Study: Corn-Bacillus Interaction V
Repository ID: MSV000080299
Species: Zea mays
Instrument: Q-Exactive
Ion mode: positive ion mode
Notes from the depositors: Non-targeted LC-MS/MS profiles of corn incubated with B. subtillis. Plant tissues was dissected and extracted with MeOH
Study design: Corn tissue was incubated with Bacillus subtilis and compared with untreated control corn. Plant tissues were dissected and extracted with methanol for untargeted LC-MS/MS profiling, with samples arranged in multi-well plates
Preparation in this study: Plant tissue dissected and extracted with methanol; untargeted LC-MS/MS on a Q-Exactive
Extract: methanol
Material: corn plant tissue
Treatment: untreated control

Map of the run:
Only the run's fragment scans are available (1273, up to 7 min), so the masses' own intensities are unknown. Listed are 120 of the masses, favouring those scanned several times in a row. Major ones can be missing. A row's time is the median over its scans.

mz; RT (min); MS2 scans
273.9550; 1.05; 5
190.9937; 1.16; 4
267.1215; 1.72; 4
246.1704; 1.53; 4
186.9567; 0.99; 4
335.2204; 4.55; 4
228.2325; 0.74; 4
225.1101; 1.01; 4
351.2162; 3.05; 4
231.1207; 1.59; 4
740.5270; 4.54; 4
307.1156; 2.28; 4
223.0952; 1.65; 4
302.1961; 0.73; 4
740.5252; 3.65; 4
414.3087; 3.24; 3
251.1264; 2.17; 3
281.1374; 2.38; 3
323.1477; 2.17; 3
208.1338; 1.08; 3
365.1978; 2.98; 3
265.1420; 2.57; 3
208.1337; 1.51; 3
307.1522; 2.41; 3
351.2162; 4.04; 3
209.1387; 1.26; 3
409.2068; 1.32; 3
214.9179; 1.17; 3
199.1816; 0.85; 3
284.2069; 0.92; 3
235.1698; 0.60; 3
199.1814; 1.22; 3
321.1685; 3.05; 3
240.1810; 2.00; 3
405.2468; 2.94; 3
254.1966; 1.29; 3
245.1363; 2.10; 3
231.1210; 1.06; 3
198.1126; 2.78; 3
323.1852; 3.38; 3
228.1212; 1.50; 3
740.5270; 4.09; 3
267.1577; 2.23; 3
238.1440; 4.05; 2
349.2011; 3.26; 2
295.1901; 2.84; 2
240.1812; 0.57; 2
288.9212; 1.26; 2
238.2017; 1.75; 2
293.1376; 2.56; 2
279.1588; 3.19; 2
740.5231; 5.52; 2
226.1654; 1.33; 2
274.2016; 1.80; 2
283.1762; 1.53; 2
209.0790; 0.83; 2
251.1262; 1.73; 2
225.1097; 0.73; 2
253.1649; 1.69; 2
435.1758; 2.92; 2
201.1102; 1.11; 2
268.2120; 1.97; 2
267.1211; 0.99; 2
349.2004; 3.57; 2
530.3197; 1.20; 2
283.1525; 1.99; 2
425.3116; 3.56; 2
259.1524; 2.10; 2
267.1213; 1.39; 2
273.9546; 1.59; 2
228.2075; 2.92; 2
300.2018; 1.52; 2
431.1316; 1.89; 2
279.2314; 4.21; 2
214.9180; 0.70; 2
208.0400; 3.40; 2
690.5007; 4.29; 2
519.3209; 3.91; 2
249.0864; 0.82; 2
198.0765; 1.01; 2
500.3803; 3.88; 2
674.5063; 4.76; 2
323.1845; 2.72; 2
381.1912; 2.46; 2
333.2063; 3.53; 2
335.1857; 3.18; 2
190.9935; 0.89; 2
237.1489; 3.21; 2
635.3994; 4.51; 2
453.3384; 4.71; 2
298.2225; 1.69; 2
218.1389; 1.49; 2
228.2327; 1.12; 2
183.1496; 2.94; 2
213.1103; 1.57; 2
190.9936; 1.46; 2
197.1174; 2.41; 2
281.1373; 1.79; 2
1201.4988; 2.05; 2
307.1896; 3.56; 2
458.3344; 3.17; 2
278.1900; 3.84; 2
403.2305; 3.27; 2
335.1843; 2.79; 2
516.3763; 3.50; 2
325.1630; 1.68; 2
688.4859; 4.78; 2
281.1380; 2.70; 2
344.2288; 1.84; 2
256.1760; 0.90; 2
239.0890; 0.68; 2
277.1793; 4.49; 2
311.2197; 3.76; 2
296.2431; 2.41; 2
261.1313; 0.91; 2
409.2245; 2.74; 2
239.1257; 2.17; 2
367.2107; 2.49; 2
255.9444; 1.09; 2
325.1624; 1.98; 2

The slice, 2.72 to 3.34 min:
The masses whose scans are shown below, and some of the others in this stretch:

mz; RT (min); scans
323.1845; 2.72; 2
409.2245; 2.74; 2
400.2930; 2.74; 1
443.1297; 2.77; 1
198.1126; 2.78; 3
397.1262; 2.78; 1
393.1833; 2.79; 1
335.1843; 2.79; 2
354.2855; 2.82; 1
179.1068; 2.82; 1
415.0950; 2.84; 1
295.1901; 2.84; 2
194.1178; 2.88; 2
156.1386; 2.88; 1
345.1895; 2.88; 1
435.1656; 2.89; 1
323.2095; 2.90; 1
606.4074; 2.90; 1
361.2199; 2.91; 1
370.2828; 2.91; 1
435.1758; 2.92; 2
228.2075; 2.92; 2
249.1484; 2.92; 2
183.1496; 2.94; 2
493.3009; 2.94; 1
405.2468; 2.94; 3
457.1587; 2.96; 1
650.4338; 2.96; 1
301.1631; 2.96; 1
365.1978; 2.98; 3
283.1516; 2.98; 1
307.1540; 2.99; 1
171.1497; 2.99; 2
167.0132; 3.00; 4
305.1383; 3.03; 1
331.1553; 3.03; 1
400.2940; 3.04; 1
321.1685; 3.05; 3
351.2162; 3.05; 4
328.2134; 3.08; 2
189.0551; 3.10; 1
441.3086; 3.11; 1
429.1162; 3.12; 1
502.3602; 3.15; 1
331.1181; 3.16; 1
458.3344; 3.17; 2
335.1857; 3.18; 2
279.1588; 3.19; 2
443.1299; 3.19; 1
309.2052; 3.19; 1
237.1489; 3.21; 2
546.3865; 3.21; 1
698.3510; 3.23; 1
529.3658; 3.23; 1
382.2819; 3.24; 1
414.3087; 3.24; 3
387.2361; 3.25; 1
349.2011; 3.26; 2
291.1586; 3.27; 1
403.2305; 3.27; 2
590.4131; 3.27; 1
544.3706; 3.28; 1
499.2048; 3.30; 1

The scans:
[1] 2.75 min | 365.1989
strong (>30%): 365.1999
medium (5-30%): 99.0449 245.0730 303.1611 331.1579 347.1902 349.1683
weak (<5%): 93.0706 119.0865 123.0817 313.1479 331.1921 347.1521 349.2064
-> Losses from the precursor: H2O to 347.1902. Fragments with one fitting formula: 123.0817 C8H11O+, 119.0865 C9H11+, 99.0449 C5H7O2+, 93.0706 C7H9+. Candidate ion formulas, none certain: C20H30ClN2O2+, score 0.23. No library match.

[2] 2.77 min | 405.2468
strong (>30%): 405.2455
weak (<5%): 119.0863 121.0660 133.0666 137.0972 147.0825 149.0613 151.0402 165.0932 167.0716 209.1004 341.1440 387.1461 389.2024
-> Ion C21H35F2O5+, likely [M+H]+ of C21H34F2O5; structure open. This scan alone may not settle the call. Confidence 0.83.
Fragment ions:
  405.2455: C21H35F2O5+ precursor
  165.0932: C7H14FO3+
  149.0613: C6H10FO3+
  147.0825: C7H12FO2+
  133.0666: C6H10FO2+
Structure candidates for C21H34F2O5 [M+H]+, most likely first:
  cobiprostone, CCC(C)CC(F)(F)C1(O)CCC2C(CC(=O)C2CCCCCCC(=O)O)O1 (0.39)
  CCCCC(F)(F)C1(O)CC(C)C2C(CC(=O)C2CCCCCCC(=O)O)O1 (0.05)
  something else (0.56)

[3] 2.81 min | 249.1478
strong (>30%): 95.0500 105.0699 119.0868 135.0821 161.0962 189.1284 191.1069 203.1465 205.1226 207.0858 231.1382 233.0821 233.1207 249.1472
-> Tentative composition C15H21O3+.

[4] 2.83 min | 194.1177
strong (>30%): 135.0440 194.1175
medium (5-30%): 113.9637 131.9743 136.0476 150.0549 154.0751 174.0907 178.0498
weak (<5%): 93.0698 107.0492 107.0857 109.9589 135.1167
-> Ion C11H16NO2+, likely [M+H]+ of C11H15NO2; structure open.

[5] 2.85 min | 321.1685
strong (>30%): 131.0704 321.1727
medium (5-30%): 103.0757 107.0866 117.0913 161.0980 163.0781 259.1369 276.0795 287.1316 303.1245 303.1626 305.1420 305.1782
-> Tentative composition C18H25O5+. This scan alone may not settle the call. Confidence 0.83.
Fragment ions:
  321.1727: C18H25O5+ precursor
  131.0704: C6H11O3+
  117.0913: C6H13O2+
  107.0866: C8H11+
  103.0757: C5H11O2+

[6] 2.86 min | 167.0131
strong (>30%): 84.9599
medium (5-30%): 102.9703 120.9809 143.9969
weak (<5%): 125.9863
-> Likely inorganic or metal-containing ion. Confidence 0.80.

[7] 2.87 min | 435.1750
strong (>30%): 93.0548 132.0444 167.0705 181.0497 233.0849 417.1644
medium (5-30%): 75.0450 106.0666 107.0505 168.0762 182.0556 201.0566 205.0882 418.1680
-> Ion C21H27N2O8+, likely [M+H]+ of C21H26N2O8; structure open. Confidence 0.77. Class: Benzene and substituted derivatives. This scan alone may not settle the call.
Fragment ions:
  417.1644: C21H25N2O7+
  181.0497: C9H9O4+
  167.0705: C9H11O3+
  132.0444: C8H6NO+
  107.0505: C7H7O+
  93.0548: C3H9O3+
  75.0450: C3H7O2+
Structure candidates for C21H26N2O8 [M+H]+, most likely first:
  O=C(Nc1ccc(Cc2ccc(NC(=O)OCC(O)CO)cc2)cc1)OCC(O)CO (in silico) (0.15)
  something else (0.85)

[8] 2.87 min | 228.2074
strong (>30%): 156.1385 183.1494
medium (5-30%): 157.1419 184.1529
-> Tentative composition C12H26N3O+. This scan alone may not settle the call. Confidence 0.84.
Fragment ions:
  183.1494: C10H19N2O+
  156.1385: C9H18NO+

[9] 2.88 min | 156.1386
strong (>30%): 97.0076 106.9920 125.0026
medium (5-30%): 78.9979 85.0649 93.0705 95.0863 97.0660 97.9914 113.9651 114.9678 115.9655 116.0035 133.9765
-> Tentative composition C9H18NO+. Possibly formed in the source. Much of the strong signal is not assigned to this ion.

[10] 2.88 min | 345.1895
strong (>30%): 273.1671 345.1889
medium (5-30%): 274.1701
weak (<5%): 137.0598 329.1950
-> Ion C15H30NaO7+, likely [M+Na]+ of C15H30O7; structure open. Confidence 0.90.
Fragment ions:
  345.1889: C15H30NaO7+ precursor
  273.1671: C12H26NaO5+
  137.0598: C8H9O2+
Structure candidates for C15H30O7 [M+Na]+, most likely first:
  CCCCOCCOCCOCCOCCOCCC(=O)O (0.48)
  CC(O)COC(C)COC(C)COC(C)COCCC(=O)O (0.08)
  something else (0.44)

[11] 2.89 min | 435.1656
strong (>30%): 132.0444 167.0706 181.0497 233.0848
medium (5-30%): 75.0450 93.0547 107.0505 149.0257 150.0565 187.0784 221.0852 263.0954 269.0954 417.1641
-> Ion C22H27O9+, likely [M+H]+ of C22H26O9; structure open. Confidence 0.92.
Fragment ions:
  269.0954: C20H13O+
  181.0497: C9H9O4+
  167.0706: C9H11O3+
  107.0505: C7H7O+
  93.0547: C3H9O3+
  75.0450: C3H7O2+
Structure candidates for C22H26O9 [M+H]+, most likely first:
  Ciwujiatone, COc1cc(C(=O)C2COC(c3cc(OC)c(O)c(OC)c3)C2CO)cc(OC)c1O (0.50)
  something else (0.50)

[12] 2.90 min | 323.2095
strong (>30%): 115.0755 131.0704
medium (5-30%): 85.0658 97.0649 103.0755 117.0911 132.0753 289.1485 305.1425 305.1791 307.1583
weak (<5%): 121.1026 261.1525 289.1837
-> Appears at about the same time as scan 10, and together they fit one molecule, C15H30O7, as [M+Na]+ there and [M+H]+ here. That would make the ion C15H31O7+.
Fragment ions:
  131.0704: C6H11O3+
  117.0911: C6H13O2+
  115.0755: C6H11O2+
  103.0755: C5H11O2+
  97.0649: C6H9O+
  85.0658: C5H9O+

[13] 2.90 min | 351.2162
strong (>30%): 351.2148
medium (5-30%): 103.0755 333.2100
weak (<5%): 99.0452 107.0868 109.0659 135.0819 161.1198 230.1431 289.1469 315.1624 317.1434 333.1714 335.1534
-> Ion C20H31O5+, likely [M+H]+ of C20H30O5; structure open.

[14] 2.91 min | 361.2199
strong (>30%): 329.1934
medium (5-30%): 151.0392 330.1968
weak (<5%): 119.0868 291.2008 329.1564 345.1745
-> Losses from the precursor: CH4O to 329.1934. No formula scored well. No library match.

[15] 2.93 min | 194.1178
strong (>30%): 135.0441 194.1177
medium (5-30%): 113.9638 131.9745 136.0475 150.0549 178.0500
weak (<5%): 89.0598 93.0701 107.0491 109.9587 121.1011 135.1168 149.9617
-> Ion C11H16NO2+, likely [M+H]+ of C11H15NO2; structure open. Confidence 0.72.
Fragment ions:
  194.1177: C11H16NO2+ precursor
  150.0549: C8H8NO2+
  135.1168: C10H15+
  135.0441: C8H7O2+
  121.1011: C9H13+
  107.0491: C7H7O+
  93.0701: C7H9+

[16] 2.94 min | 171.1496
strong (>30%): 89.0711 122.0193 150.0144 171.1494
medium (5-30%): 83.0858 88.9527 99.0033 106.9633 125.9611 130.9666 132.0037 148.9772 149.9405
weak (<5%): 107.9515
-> Tentative composition C9H19N2O+. The call may need more than this one scan. Much of the strong signal is not assigned to this ion.

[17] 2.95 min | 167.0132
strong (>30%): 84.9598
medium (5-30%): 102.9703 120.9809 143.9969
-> Likely inorganic or metal-containing ion. Confidence 0.80.

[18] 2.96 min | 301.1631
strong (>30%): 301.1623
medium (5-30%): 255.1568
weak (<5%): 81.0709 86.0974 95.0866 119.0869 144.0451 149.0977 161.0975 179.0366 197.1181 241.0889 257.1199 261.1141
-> Losses from the precursor: CH2O2 to 255.1568. Fragments with one fitting formula: 95.0866 C7H11+, 86.0974 C5H12N+, 81.0709 C6H9+. Possible markers: 86.0974 (leucine or isoleucine immonium). No formula scored well. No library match.

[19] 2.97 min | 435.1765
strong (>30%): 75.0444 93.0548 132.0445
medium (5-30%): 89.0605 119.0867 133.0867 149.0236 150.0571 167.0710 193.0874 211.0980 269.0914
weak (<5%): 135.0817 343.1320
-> Ion C21H27N2O8+, likely [M+H]+ of C21H26N2O8; structure open. Confidence 0.81. Class: Benzene and substituted derivatives. This scan alone may not settle the call.
Fragment ions:
  269.0914: C15H13N2O3+
  211.0980: C11H15O4+
  193.0874: C11H13O3+
  167.0710: C9H11O3+
  149.0236: C8H5O3+
  135.0817: C9H11O+
  133.0867: C6H13O3+
  132.0445: C8H6NO+
  119.0867: C9H11+
  93.0548: C3H9O3+
  89.0605: C4H9O2+
  75.0444: C3H7O2+
Structure candidates for C21H26N2O8 [M+H]+, most likely first:
  O=C(Nc1ccc(Cc2ccc(NC(=O)OCC(O)CO)cc2)cc1)OCC(O)CO (in silico) (0.16)
  O=C(Nc1ccc(Cc2ccc(NC(=O)OC(CO)CO)cc2)cc1)OC(CO)CO (0.03)
  something else (0.81)

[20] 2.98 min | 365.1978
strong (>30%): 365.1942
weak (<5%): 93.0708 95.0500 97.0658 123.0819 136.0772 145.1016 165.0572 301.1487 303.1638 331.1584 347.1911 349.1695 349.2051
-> Tentative composition C20H29O6+. This scan alone may not settle the call.

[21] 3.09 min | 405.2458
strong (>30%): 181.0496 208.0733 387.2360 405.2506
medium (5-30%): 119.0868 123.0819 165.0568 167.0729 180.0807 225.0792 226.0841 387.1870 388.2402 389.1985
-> Tentative composition C20H37O8+. The call may need more than this one scan. Confidence 0.66.
Fragment ions:
  405.2506: C20H37O8+ precursor
  387.2360: C20H35O7+
  181.0496: C9H9O4+
  119.0868: C9H11+

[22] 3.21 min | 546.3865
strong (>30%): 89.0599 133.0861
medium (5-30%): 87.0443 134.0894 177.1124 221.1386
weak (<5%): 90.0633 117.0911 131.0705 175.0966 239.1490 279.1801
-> Ion C25H56NO11+, likely [M+NH4]+ of C25H52O11; structure open. Confidence 0.96. Class: Organooxygen compounds.
Fragment ions:
  221.1386: C10H21O5+
  177.1124: C8H17O4+
  133.0861: C6H13O3+
  131.0705: C6H11O3+
  89.0599: C4H9O2+
  87.0443: C4H7O2+
Structure candidates for C25H52O11 [M+NH4]+, most likely first:
  CC(CO)OCC(C)OCC(C)OCC(C)OCC(C)OCCOCCOCCOCCOCCO (in silico) (0.11)
  CC(O)COC(C)COC(C)COC(C)COC(C)COCCOCCOCCOCCOCCO (in silico) (0.05)
  something else (0.84)

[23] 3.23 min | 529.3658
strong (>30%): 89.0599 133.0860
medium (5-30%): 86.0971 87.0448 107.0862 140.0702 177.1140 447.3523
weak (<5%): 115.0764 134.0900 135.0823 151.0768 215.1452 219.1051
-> Fragments with one fitting formula: 107.0862 C8H11+, 89.0599 C4H9O2+, 87.0448 C4H7O2+, 86.0971 C5H12N+. Possible markers: 89.0599 (polyethylene glycol unit). No formula scored well. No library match.

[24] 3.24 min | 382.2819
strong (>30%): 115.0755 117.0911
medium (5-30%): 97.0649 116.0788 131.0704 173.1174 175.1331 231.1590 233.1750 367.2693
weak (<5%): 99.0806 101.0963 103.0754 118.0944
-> Ion C18H40NO7+, likely [M+NH4]+ of C18H36O7; structure open. Confidence 0.97. Class: Organooxygen compounds.
Fragment ions:
  233.1750: C12H25O4+
  175.1331: C9H19O3+
  173.1174: C9H17O3+
  131.0704: C6H11O3+
  117.0911: C6H13O2+
  115.0755: C6H11O2+
  101.0963: C6H13O+
  97.0649: C6H9O+
Structure candidates for C18H36O7 [M+NH4]+, most likely first:
  CC(O)COC(C)COC(C)COC(C)COC(C)COCC1CO1 (in silico) (0.07)
  CC(O)COC(C)COCC(C)OCC(C)OCC1COC(C)(C)O1 (0.04)
  CC(=O)COCC(C)OCC(C)OCC(C)OCC(C)OCC(C)O (in silico) (0.03)
  something else (0.86)

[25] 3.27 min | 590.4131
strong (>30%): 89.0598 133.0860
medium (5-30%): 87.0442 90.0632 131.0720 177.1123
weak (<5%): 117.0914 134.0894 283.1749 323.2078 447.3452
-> Ion C27H60NO12+, likely [M+NH4]+ of C27H56O12; structure open. Confidence 0.77. Class: Organooxygen compounds.
Fragment ions:
  283.1749: C12H27O7+
  177.1123: C8H17O4+
  133.0860: C6H13O3+
  89.0598: C4H9O2+
  87.0442: C4H7O2+
Structure candidates for C27H56O12 [M+NH4]+, most likely first:
  CC(CO)OCC(C)OCC(C)OCC(C)OCC(C)OCCOCCOCCOCCOCCOCCO (in silico) (0.13)
  CCC(C)COCCOCCOCCOCCOCCOCCOCCOCCOCCOCCOCCO (0.07)
  CCCCCOCCOCCOCCOCCOCCOCCOCCOCCOCCOCCOCCO (0.03)
  something else (0.77)

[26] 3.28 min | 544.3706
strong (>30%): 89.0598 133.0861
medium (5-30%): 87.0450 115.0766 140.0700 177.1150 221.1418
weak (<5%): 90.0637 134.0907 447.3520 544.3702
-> Ion C25H54NO11+, likely [M+NH4]+ of C25H50O11; structure open. Confidence 0.81.
Fragment ions:
  544.3702: C25H54NO11+ precursor
  133.0861: C6H13O3+
  115.0766: C6H11O2+
  89.0598: C4H9O2+
  87.0450: C4H7O2+

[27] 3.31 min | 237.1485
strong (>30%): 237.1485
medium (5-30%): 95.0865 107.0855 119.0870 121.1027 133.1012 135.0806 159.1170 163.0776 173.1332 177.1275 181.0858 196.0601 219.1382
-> Ion C14H21O3+, likely [M+H]+ of C14H20O3; structure open. Confidence 0.86.
Fragment ions:
  237.1485: C14H21O3+ precursor
  219.1382: C14H19O2+
  181.0858: C10H13O3+
  177.1275: C12H17O+
  173.1332: C13H17+
  159.1170: C12H15+
  135.0806: C9H11O+
  133.1012: C10H13+
  107.0855: C8H11+
  95.0865: C7H11+

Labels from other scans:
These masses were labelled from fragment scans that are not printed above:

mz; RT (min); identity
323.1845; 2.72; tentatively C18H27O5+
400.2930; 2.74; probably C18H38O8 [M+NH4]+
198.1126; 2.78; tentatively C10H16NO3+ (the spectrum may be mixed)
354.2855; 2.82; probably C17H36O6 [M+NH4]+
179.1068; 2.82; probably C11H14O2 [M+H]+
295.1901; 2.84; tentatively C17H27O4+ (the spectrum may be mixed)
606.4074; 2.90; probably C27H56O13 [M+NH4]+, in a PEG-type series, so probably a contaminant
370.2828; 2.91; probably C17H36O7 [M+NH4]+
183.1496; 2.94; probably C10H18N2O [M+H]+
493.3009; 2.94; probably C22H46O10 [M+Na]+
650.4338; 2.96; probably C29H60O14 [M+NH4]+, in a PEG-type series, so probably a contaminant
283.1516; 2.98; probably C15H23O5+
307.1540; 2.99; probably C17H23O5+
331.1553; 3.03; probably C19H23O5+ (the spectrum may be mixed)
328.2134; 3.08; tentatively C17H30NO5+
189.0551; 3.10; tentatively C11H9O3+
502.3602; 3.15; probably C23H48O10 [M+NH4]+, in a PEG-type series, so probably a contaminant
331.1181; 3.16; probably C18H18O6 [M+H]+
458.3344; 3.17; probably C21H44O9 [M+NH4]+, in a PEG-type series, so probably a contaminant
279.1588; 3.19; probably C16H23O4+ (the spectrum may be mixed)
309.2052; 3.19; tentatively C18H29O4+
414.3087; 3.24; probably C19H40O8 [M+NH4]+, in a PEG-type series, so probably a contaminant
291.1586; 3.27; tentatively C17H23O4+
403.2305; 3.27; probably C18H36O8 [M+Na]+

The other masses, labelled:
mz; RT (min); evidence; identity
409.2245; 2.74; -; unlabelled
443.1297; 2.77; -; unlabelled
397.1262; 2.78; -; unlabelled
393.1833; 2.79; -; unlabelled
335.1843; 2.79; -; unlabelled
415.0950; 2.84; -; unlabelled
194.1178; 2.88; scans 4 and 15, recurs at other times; probably C11H15NO2 [M+H]+ (perhaps background, or a peak's tail)
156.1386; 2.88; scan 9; tentatively C9H18NO+ (the spectrum may be mixed)
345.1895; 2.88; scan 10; probably C15H30O7 [M+Na]+
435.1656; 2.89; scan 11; probably C22H26O9 [M+H]+
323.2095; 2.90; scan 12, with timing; probably [M+H]+ of the molecule that gives 345.1895 (C15H30O7)
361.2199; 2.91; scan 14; unlabelled
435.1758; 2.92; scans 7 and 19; probably C21H26N2O8 [M+H]+
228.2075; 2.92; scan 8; tentatively C12H26N3O+
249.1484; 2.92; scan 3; tentatively C15H21O3+
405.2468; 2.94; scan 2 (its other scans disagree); probably C21H34F2O5 [M+H]+
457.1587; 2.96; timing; probably [M+Na]+ of the molecule that gives 435.1758 (C21H26N2O8)
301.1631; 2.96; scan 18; unlabelled
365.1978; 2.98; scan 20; tentatively C20H29O6+
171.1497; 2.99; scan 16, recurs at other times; tentatively C9H19N2O+ (the spectrum may be mixed) (perhaps background, or a peak's tail)
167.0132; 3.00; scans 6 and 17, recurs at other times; probably an inorganic or metal-containing ion (perhaps background, or a peak's tail)
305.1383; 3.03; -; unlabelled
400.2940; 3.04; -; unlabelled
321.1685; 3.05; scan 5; tentatively C18H25O5+
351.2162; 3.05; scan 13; probably C20H30O5 [M+H]+
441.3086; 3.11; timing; probably [M+H]+ of the molecule that gives 458.3344 (C21H44O9), in a PEG-type series, so probably a contaminant
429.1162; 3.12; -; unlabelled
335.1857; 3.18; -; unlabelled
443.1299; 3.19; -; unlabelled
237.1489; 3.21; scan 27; probably C14H20O3 [M+H]+
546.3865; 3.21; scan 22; probably C25H52O11 [M+NH4]+, in a PEG-type series, so probably a contaminant
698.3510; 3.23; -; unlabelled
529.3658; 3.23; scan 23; unlabelled
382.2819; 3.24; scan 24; probably C18H36O7 [M+NH4]+, in a PEG-type series, so probably a contaminant
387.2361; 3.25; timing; probably [M+Na]+ of the molecule that gives 382.2819 (C18H36O7), in a PEG-type series, so probably a contaminant
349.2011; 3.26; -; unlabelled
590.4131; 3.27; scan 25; probably C27H56O12 [M+NH4]+, in a PEG-type series, so probably a contaminant
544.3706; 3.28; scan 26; probably C25H50O11 [M+NH4]+
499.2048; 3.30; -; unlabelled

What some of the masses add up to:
- At 2.88 min, 2 masses probably come from one molecule, C15H30O7: 345.1895 [M+Na]+ and 323.2095 [M+H]+.
- At 2.92 min, 2 masses probably come from one molecule, C21H26N2O8: 435.1758 [M+H]+ and 457.1587 [M+Na]+.
- At 3.17 min, 2 masses probably come from one molecule, C21H44O9, in a PEG-type series, so probably a contaminant: 458.3344 [M+NH4]+ and 441.3086 [M+H]+.
- At 3.24 min, 2 masses probably come from one molecule, C18H36O7, in a PEG-type series, so probably a contaminant: 382.2819 [M+NH4]+ and 387.2361 [M+Na]+.